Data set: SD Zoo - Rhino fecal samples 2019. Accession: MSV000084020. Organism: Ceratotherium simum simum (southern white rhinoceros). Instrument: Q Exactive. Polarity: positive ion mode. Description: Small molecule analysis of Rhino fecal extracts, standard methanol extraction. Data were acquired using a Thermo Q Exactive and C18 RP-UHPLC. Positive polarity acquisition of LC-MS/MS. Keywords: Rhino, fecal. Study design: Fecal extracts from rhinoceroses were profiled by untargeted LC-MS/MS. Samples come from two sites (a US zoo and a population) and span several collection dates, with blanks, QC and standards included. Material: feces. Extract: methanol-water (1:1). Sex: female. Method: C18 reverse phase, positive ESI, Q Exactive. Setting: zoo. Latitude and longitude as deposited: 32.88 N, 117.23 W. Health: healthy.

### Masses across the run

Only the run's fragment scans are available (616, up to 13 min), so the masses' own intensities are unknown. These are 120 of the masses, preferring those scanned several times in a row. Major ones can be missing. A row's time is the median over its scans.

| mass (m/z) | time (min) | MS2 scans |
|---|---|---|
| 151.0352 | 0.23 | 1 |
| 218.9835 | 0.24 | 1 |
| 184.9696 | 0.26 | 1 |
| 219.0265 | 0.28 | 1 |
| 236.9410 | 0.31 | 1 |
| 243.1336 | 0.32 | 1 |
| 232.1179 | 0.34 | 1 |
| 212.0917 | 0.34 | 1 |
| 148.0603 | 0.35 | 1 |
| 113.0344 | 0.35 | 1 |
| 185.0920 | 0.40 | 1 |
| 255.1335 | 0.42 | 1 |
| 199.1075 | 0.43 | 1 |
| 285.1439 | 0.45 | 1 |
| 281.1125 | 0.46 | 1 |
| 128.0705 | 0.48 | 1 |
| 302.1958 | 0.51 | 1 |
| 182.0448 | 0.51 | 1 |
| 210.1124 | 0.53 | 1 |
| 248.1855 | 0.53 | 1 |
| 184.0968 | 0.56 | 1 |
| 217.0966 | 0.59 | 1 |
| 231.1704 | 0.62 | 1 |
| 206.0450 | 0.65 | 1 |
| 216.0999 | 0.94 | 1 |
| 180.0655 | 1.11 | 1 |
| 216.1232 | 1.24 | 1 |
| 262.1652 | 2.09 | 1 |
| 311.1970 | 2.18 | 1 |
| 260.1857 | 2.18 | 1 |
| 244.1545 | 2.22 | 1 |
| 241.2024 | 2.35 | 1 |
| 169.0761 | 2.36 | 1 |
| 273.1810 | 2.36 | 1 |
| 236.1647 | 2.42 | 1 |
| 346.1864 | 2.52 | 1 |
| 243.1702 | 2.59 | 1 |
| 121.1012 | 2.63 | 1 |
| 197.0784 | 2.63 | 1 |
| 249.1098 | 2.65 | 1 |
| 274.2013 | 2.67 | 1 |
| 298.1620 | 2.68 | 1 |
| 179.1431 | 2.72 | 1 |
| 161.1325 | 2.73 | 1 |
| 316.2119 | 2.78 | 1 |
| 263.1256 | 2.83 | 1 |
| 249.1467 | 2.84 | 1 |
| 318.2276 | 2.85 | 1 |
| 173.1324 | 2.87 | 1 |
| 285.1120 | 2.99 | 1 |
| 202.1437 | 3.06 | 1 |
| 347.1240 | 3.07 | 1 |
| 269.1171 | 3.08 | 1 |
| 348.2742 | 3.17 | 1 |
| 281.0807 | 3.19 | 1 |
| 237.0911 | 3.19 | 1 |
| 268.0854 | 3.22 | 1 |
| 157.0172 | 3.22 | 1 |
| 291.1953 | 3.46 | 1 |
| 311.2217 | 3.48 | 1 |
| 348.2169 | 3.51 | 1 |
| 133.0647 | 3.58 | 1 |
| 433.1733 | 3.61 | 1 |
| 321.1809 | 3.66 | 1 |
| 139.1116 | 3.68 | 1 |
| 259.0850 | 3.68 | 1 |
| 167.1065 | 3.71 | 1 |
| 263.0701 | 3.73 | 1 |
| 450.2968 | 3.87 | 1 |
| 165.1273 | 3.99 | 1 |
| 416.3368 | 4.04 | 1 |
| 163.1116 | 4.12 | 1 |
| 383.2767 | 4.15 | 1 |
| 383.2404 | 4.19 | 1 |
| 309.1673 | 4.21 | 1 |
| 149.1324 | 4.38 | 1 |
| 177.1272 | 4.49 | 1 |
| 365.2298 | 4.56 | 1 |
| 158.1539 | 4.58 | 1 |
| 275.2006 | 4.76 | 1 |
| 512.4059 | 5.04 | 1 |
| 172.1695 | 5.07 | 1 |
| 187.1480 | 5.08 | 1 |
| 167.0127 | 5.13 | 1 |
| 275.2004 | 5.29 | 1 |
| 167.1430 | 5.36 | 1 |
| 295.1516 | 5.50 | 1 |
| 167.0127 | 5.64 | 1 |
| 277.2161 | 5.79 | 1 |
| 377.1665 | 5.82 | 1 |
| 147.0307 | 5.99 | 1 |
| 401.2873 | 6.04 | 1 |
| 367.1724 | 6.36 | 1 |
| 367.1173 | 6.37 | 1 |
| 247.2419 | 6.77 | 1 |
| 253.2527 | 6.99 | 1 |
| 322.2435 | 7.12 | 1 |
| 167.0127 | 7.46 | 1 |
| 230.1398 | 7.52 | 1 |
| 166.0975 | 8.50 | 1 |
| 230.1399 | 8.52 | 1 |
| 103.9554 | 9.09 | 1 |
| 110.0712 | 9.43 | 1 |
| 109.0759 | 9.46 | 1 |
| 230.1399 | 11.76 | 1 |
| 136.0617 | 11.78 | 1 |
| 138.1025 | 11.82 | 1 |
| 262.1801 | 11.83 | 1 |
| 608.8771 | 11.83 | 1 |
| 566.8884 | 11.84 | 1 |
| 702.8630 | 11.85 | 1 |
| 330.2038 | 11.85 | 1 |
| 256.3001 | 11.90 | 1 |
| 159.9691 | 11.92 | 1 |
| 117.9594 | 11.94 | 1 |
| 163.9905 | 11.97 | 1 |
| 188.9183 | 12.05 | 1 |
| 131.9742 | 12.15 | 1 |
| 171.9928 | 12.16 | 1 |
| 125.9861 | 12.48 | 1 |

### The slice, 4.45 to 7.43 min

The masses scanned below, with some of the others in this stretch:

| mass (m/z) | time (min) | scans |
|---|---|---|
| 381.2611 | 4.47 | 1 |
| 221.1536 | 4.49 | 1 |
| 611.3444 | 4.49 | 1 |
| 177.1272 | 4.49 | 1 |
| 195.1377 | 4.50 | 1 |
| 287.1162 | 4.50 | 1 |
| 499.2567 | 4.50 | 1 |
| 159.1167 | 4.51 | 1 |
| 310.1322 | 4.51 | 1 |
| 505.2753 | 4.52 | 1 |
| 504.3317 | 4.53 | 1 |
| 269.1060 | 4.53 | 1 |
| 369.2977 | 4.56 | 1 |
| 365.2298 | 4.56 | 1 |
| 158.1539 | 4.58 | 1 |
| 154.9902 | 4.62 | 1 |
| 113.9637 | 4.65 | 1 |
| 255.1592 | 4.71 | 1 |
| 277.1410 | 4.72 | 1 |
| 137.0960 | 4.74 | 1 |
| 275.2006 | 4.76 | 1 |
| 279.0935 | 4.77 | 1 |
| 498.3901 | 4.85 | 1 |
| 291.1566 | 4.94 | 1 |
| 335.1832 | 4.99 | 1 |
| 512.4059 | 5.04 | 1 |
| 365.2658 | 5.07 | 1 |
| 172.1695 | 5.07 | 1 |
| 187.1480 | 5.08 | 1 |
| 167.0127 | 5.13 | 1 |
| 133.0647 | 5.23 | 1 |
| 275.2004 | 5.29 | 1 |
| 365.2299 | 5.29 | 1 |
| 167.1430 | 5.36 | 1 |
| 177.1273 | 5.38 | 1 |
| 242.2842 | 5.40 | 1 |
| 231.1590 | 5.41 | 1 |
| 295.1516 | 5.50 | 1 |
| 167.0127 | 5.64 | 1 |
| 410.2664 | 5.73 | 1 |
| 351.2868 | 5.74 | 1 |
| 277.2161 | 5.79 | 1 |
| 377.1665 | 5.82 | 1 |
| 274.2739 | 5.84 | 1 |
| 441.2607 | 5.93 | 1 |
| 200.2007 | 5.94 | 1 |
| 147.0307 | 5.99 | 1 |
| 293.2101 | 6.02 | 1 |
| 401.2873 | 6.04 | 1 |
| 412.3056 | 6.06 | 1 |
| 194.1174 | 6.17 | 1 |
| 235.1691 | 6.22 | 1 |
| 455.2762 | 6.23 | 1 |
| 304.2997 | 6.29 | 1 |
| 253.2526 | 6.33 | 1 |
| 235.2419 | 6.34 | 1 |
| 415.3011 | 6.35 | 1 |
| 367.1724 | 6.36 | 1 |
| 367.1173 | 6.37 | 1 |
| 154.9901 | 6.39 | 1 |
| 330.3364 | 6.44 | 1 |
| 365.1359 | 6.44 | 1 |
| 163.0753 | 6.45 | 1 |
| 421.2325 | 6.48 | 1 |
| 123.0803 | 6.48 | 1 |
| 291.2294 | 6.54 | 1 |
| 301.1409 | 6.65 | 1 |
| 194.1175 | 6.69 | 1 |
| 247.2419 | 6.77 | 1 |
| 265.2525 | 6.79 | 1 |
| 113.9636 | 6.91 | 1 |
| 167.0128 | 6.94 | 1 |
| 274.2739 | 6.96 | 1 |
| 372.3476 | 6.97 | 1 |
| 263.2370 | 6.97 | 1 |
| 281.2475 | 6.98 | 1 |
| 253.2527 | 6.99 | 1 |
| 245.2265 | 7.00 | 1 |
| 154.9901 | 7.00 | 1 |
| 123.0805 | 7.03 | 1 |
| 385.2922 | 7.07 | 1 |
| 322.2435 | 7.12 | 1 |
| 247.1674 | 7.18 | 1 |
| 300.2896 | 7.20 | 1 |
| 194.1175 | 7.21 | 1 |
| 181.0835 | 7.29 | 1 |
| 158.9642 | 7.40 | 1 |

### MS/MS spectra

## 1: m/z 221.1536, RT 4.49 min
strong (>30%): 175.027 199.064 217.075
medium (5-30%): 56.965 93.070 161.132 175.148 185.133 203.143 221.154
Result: Ion formula probably C14H21O2+. Much of the strong signal is not assigned to this ion.

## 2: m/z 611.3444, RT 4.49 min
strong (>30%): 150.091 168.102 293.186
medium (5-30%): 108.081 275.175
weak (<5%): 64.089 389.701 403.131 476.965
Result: Ion C33H47N4O7+, likely [M+H]+ of C33H46N4O7; structure open. Class: Tetrapyrroles and derivatives. This scan alone may not settle the call.
Assigned peaks: 108.081 C7H10N+; 150.091 C9H12NO+; 168.102 C9H14NO2+; 275.175 C16H23N2O2+; 293.186 C16H25N2O3+

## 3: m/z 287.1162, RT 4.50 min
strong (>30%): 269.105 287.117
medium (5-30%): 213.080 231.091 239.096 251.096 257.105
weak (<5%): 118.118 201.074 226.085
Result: Likely metal adduct ion.

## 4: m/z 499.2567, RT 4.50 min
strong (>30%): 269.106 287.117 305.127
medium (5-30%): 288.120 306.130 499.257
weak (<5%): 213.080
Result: Ion formula probably C29H36N2NaO4+. This ion alone may not settle the call.
Assigned peaks: 269.106 C17H14N2Na+; 305.127 C17H18N2NaO2+ (C12H18O2 lost); 499.257 C29H36N2NaO4+ (precursor)

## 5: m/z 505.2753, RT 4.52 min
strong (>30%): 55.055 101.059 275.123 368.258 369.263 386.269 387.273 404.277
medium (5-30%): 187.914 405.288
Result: Small ions: 101.059 C5H9O2+, 55.055 C4H7+.

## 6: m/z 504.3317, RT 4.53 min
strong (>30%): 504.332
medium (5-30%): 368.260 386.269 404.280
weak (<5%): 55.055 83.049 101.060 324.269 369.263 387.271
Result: Ion C29H46NO6+, likely [M+H]+ of C29H45NO6; structure open.
Assigned peaks: 55.055 C4H7+; 83.049 C5H7O+; 101.060 C5H9O2+; 324.269 C23H34N+ (C6H12O6 lost); 386.269 C24H36NO3+ (C5H10O3 lost); 404.280 C24H38NO4+ (C5H8O2 lost); 504.332 C29H46NO6+ (precursor)

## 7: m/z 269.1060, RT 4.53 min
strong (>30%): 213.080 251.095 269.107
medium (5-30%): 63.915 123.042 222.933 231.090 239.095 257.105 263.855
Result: Likely metal adduct ion.

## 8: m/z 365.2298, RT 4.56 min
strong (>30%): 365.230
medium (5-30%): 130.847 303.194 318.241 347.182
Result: Ion formula probably C19H34NaO5+. This scan alone may not settle the call.

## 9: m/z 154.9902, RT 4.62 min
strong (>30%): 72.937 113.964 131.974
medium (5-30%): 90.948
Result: Likely inorganic or metal-containing ion.

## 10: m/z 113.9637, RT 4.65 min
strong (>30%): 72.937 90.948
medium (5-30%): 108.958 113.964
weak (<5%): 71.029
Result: Probably not a sample metabolite as such: iron adduct ion, FeC2H4NO+.

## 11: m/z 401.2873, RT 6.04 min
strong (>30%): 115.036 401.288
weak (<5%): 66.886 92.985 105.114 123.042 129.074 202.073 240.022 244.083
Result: Ion C20H42NaO6+, likely [M+Na]+ of C20H42O6; structure open. This scan alone may not settle the call.
Assigned peaks: 115.036 C3H8NaO3+; 401.288 C20H42NaO6+ (precursor)

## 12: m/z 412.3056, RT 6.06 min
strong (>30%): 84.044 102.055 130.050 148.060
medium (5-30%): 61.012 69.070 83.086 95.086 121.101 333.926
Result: Tentatively the lipid FA 18:1 amide of glutamic acid (C23H41NO5, [M+H]+).
Assigned peaks: 69.070 C5H9+; 83.086 C6H11+; 84.044 C4H6NO+; 95.086 C7H11+; 102.055 C4H8NO2+; 121.101 C9H13+; 130.050 C5H8NO3+; 148.060 C5H10NO4+

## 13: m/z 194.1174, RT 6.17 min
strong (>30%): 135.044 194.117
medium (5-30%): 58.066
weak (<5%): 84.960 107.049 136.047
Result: [M]+ of C11H16NO2; best candidate, uncertain: (4-carboxyphenyl)methyl-trimethylazanium, C[N+](C)(C)Cc1ccc(C(=O)O)cc1.
Structure candidates for C11H16NO2 [M]+, most likely first: (4-carboxyphenyl)methyl-trimethylazanium, C[N+](C)(C)Cc1ccc(C(=O)O)cc1: 58%; (3-carboxyphenyl)methyl-trimethylazanium, C[N+](C)(C)Cc1cccc(C(=O)O)c1: 6%; not listed: 36%
Assigned peaks: 58.066 C3H8N+ (C8H8O2 lost); 107.049 C7H7O+ (C4H9NO lost); 135.044 C8H7O2+ (C3H9N lost); 194.117 C11H16NO2+ (precursor)

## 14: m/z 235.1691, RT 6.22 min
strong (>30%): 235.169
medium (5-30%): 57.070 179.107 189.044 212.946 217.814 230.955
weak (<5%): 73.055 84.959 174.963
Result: [M+H]+ of C15H22O2; a weak lead is 3,5-Ditert-butyl-4-hydroxybenzaldehyde, CC(C)(C)c1cc(C=O)cc(C(C)(C)C)c1O or something close to it.
Structure candidates for C15H22O2 [M+H]+, most likely first: 3,5-Ditert-butyl-4-hydroxybenzaldehyde, CC(C)(C)c1cc(C=O)cc(C(C)(C)C)c1O: 49%; 3,5-Di-tert-butylsalicylaldehyde, CC(C)(C)c1cc(C=O)c(O)c(C(C)(C)C)c1: 12%; 6-tert-butyl-2,2-dimethyl-3,4-dihydrochromen-7-ol, CC1(C)CCc2cc(C(C)(C)C)c(O)cc2O1: 4%; not listed: 35%
Assigned peaks: 57.070 C4H9+ (C11H14O2 lost); 179.107 C11H15O2+ (C4H8 lost); 235.169 C15H23O2+ (precursor)

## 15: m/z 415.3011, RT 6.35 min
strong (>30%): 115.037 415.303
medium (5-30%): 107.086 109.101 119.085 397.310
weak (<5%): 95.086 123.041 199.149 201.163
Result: Small ions: 119.085 C9H11+, 109.101 C8H13+, 107.086 C8H11+, 95.086 C7H11+.

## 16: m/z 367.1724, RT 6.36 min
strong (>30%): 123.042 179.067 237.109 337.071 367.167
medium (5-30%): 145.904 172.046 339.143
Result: Ion formula probably C17H28NaO7+. This ion alone may not settle the call.

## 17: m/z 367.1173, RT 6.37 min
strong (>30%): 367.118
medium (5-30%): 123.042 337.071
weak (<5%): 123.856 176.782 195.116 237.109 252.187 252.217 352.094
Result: Ion formula probably C21H19O6+.

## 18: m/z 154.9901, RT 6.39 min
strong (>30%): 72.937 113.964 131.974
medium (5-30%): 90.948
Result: Likely inorganic or metal-containing ion.

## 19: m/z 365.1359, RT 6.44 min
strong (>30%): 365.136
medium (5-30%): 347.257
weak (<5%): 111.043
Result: Ion formula probably C20H22NaO5+. This scan alone may not settle the call.

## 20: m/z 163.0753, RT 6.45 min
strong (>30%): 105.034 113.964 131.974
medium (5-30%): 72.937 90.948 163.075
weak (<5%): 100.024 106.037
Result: The ion is C10H11O2+. Much of the strong signal is not assigned to this ion.

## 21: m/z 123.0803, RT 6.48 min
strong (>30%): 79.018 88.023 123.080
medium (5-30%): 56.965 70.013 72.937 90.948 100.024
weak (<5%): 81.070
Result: Ion C8H11O+, likely [M+H]+ of C8H10O; structure open.

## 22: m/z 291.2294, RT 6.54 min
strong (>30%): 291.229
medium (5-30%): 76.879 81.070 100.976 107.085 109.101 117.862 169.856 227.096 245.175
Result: The ion is C17H32NaO2+. This ion alone may not settle the call.

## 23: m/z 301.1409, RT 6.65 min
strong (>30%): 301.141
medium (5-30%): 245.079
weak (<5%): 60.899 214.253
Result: The ion is C16H22NaO4+.
Structure candidates for C16H22O4 [M+Na]+, most likely first: ditert-butyl benzene-1,4-dicarboxylate, CC(C)(C)OC(=O)c1ccc(C(=O)OC(C)(C)C)cc1: 24%; ditert-butyl benzene-1,3-dicarboxylate, CC(C)(C)OC(=O)c1cccc(C(=O)OC(C)(C)C)c1: 3%; not listed: 73%
Assigned peaks: 245.079 C12H14NaO4+ (C4H8 lost); 301.141 C16H22NaO4+ (precursor)

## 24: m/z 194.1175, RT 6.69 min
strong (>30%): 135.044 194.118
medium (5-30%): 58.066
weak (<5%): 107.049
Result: [M]+ of C11H16NO2; best candidate, uncertain: (4-carboxyphenyl)methyl-trimethylazanium, C[N+](C)(C)Cc1ccc(C(=O)O)cc1.
Structure candidates for C11H16NO2 [M]+, most likely first: (4-carboxyphenyl)methyl-trimethylazanium, C[N+](C)(C)Cc1ccc(C(=O)O)cc1: 57%; (3-carboxyphenyl)methyl-trimethylazanium, C[N+](C)(C)Cc1cccc(C(=O)O)c1: 6%; not listed: 37%
Assigned peaks: 58.066 C3H8N+ (C8H8O2 lost); 107.049 C7H7O+ (C4H9NO lost); 135.044 C8H7O2+ (C3H9N lost); 194.118 C11H16NO2+ (precursor)

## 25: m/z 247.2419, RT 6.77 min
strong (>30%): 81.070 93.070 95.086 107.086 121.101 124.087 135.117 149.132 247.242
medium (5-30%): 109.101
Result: The ion is C18H31+.
Assigned peaks: 81.070 C6H9+ (C12H22 lost); 93.070 C7H9+ (C11H22 lost); 95.086 C7H11+ (C11H20 lost); 107.086 C8H11+ (C10H20 lost); 109.101 C8H13+ (C10H18 lost); 121.101 C9H13+ (C9H18 lost); 135.117 C10H15+ (C8H16 lost); 149.132 C11H17+ (C7H14 lost); 247.242 C18H31+ (precursor)

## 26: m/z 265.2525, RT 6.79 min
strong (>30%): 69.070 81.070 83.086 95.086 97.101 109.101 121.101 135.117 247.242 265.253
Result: FA 18:1, C18H34O2, [M+H-H2O]+ (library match). Double-bond position and branching are not determined. (fatty acid).
Assigned peaks: 69.070 C5H9+ (C13H24O lost); 81.070 C6H9+ (C12H24O lost); 83.086 C6H11+ (C12H22O lost); 95.086 C7H11+ (C11H22O lost); 97.101 C7H13+ (C11H20O lost); 109.101 C8H13+ (C10H20O lost); 121.101 C9H13+ (C9H20O lost); 135.117 C10H15+ (C8H18O lost); 247.242 C18H31+ (H2O lost); 265.253 C18H33O+ (precursor)

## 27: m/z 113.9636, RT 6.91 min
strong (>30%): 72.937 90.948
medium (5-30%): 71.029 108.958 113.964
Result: Probably not a sample metabolite as such: iron adduct ion, FeC2H4NO+.

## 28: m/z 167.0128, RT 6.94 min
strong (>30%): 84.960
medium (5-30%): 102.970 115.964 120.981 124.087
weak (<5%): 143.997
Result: Likely inorganic or metal-containing ion.

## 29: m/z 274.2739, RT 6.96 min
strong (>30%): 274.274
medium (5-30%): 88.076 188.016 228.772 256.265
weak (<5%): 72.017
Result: The ion is C16H36NO2+.

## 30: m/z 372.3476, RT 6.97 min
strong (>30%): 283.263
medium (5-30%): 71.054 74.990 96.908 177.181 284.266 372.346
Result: Ion formula probably C22H46NO3+.
Assigned peaks: 283.263 C18H35O2+ (C4H11NO lost); 372.346 C22H46NO3+ (precursor)

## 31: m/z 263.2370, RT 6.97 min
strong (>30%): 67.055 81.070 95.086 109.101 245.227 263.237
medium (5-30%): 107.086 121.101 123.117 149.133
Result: The ion is C18H31O+. Class: Fatty Acyls.
Assigned peaks: 67.055 C5H7+ (C13H24O lost); 81.070 C6H9+ (C12H22O lost); 95.086 C7H11+ (C11H20O lost); 107.086 C8H11+ (C10H20O lost); 109.101 C8H13+ (C10H18O lost); 121.101 C9H13+ (C9H18O lost); 123.117 C9H15+ (C9H16O lost); 149.133 C11H17+ (C7H14O lost); 245.227 C18H29+ (H2O lost); 263.237 C18H31O+ (precursor)

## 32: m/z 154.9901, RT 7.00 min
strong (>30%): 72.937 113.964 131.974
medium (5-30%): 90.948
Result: Likely inorganic or metal-containing ion.

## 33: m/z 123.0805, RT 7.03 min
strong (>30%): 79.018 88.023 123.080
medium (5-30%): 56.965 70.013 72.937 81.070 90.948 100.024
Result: Ion C8H11O+, likely [M+H]+ of C8H10O; structure open.

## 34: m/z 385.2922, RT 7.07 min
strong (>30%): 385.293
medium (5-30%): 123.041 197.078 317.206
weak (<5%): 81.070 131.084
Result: Ion formula probably C20H42NaO5+.
Structure candidates for C20H42O5 [M+Na]+, most likely first: CC(C)OCC(C)(COC(C)C)OC(C)(COC(C)C)COC(C)C: 24%; CCCCCCCC(O)(CO)COCC(O)(CO)CCCCCCC: 6%; CC(C)OCC(C)(COCC(C)(COC(C)C)OC(C)C)OC(C)C: 5%; CC(C)OCC(COCC(C)(COC(C)C)OC(C)C)OC(C)(C)C: 4%; not listed: 61%
Assigned peaks: 81.070 C6H9+; 385.293 C20H42NaO5+ (precursor)

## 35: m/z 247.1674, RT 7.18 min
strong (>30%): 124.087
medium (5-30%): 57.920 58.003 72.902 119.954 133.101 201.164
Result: The ion at 124.087 would be the monomer if this is a proton-bound dimer. Small ions: 133.101 C10H13+, 124.087 C6H10N3+.

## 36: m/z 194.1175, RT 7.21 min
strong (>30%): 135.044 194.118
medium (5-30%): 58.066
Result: [M]+ of C11H16NO2; best candidate, uncertain: (4-carboxyphenyl)methyl-trimethylazanium, C[N+](C)(C)Cc1ccc(C(=O)O)cc1.
Structure candidates for C11H16NO2 [M]+, most likely first: (4-carboxyphenyl)methyl-trimethylazanium, C[N+](C)(C)Cc1ccc(C(=O)O)cc1: 58%; (3-carboxyphenyl)methyl-trimethylazanium, C[N+](C)(C)Cc1cccc(C(=O)O)c1: 6%; not listed: 36%
Assigned peaks: 58.066 C3H8N+ (C8H8O2 lost); 135.044 C8H7O2+ (C3H9N lost); 194.118 C11H16NO2+ (precursor)

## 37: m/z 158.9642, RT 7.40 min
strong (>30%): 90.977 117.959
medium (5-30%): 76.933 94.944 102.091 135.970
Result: Likely salt cluster ion.

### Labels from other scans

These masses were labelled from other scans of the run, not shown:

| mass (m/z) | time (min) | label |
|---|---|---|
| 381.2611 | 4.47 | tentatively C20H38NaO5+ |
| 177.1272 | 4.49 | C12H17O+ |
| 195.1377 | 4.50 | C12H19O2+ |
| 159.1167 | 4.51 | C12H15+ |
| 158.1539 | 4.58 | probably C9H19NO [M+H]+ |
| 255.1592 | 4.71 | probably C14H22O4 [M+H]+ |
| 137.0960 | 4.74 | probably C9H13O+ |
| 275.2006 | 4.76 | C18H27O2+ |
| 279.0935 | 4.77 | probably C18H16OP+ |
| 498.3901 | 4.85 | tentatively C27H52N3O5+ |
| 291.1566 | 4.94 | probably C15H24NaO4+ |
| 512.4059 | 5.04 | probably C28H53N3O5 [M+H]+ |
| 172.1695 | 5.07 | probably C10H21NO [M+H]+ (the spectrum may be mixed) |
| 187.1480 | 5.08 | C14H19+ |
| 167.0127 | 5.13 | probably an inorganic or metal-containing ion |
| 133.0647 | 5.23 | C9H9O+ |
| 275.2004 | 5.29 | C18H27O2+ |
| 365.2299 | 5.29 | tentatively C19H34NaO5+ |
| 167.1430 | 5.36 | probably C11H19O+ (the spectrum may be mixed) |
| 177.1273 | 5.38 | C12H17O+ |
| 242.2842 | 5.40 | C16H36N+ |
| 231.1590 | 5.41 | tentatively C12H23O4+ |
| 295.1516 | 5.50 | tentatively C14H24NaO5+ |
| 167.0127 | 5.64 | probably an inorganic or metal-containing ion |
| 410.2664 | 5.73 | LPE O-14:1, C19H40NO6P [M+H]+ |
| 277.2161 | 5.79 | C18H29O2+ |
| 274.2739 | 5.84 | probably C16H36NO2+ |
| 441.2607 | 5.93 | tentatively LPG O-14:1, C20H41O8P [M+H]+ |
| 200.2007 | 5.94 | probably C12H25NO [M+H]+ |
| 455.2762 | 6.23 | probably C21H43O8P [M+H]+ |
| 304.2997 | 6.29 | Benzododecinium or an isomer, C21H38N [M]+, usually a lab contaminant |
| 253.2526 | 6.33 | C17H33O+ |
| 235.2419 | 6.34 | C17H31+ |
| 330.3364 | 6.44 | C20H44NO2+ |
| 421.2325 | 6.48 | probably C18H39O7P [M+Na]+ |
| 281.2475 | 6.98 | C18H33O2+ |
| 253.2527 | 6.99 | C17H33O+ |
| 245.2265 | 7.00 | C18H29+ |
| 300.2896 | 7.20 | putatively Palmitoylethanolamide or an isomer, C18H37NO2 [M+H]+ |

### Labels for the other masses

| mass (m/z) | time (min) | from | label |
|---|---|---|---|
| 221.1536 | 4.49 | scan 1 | tentatively C14H21O2+ (the spectrum may be mixed) |
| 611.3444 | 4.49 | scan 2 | probably C33H46N4O7 [M+H]+ |
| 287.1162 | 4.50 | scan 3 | probably a metal adduct ion |
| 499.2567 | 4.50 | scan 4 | tentatively C29H36N2NaO4+ |
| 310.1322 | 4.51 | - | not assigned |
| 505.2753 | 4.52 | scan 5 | not assigned |
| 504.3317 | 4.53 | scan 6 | probably C29H45NO6 [M+H]+ |
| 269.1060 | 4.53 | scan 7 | probably a metal adduct ion |
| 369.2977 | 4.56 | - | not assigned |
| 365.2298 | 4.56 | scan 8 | tentatively C19H34NaO5+ |
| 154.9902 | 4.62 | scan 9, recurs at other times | probably an inorganic or metal-containing ion (perhaps background, or a peak's tail) |
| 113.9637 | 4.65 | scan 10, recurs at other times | probably an iron adduct ion (perhaps background, or a peak's tail) |
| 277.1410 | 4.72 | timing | probably [M+Na]+ of the molecule that gives 255.1592 (C14H22O4) |
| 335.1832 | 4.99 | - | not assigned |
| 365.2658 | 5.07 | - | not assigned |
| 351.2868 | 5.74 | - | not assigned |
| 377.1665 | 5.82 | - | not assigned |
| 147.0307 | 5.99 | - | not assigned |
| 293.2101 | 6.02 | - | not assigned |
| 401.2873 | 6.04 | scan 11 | probably C20H42O6 [M+Na]+ |
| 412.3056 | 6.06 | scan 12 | tentatively FA 18:1 amide of glutamic acid, C23H41NO5 [M+H]+ |
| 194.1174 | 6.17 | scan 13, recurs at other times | tentatively (4-carboxyphenyl)methyl-trimethylazanium, C11H16NO2 [M]+, usually a lab contaminant (perhaps background, or a peak's tail) |
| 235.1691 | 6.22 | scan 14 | tentatively 3,5-Ditert-butyl-4-hydroxybenzaldehyde or an isomer, C15H22O2 [M+H]+, usually a lab contaminant |
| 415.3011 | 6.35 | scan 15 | not assigned |
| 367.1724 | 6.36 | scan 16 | tentatively C17H28NaO7+ |
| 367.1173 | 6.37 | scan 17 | tentatively C21H19O6+ |
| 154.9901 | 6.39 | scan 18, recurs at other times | probably an inorganic or metal-containing ion (perhaps background, or a peak's tail) |
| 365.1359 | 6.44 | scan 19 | tentatively C20H22NaO5+ |
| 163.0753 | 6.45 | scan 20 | probably C10H11O2+ (the spectrum may be mixed) |
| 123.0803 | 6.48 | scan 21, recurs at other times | probably C8H10O [M+H]+ (perhaps background, or a peak's tail) |
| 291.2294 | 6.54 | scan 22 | probably C17H32NaO2+ |
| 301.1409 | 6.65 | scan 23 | C16H22NaO4+ |
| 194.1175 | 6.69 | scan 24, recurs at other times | tentatively (4-carboxyphenyl)methyl-trimethylazanium, C11H16NO2 [M]+, usually a lab contaminant (perhaps background, or a peak's tail) |
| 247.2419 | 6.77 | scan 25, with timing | probably [M+H-2H2O]+ of the molecule that gives 265.2525 (putatively FA 18:1) |
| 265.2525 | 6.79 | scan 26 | putatively FA 18:1, C18H34O2 [M+H-H2O]+ |
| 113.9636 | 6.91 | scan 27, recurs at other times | probably an iron adduct ion (perhaps background, or a peak's tail) |
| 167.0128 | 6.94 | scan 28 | probably an inorganic or metal-containing ion |
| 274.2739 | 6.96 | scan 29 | probably C16H36NO2+ |
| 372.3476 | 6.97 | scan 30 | tentatively C22H46NO3+ |
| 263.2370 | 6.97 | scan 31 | C18H31O+ |
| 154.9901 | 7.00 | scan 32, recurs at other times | probably an inorganic or metal-containing ion (perhaps background, or a peak's tail) |
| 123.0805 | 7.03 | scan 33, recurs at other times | probably C8H10O [M+H]+ (perhaps background, or a peak's tail) |
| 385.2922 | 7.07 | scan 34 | tentatively C20H42NaO5+ |
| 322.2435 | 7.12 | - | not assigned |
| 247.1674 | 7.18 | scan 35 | not assigned |
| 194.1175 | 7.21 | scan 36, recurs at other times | tentatively (4-carboxyphenyl)methyl-trimethylazanium, C11H16NO2 [M]+, usually a lab contaminant (perhaps background, or a peak's tail) |
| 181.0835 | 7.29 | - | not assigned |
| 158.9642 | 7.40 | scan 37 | probably a salt cluster ion |

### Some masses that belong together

- At 4.71 min, 2 masses probably come from one molecule, C14H22O4: 255.1592 [M+H]+ and 277.1410 [M+Na]+.
- At 6.79 min, 2 masses probably come from one molecule, putatively FA 18:1 (C18H34O2): 265.2525 [M+H-H2O]+ and 247.2419 [M+H-2H2O]+.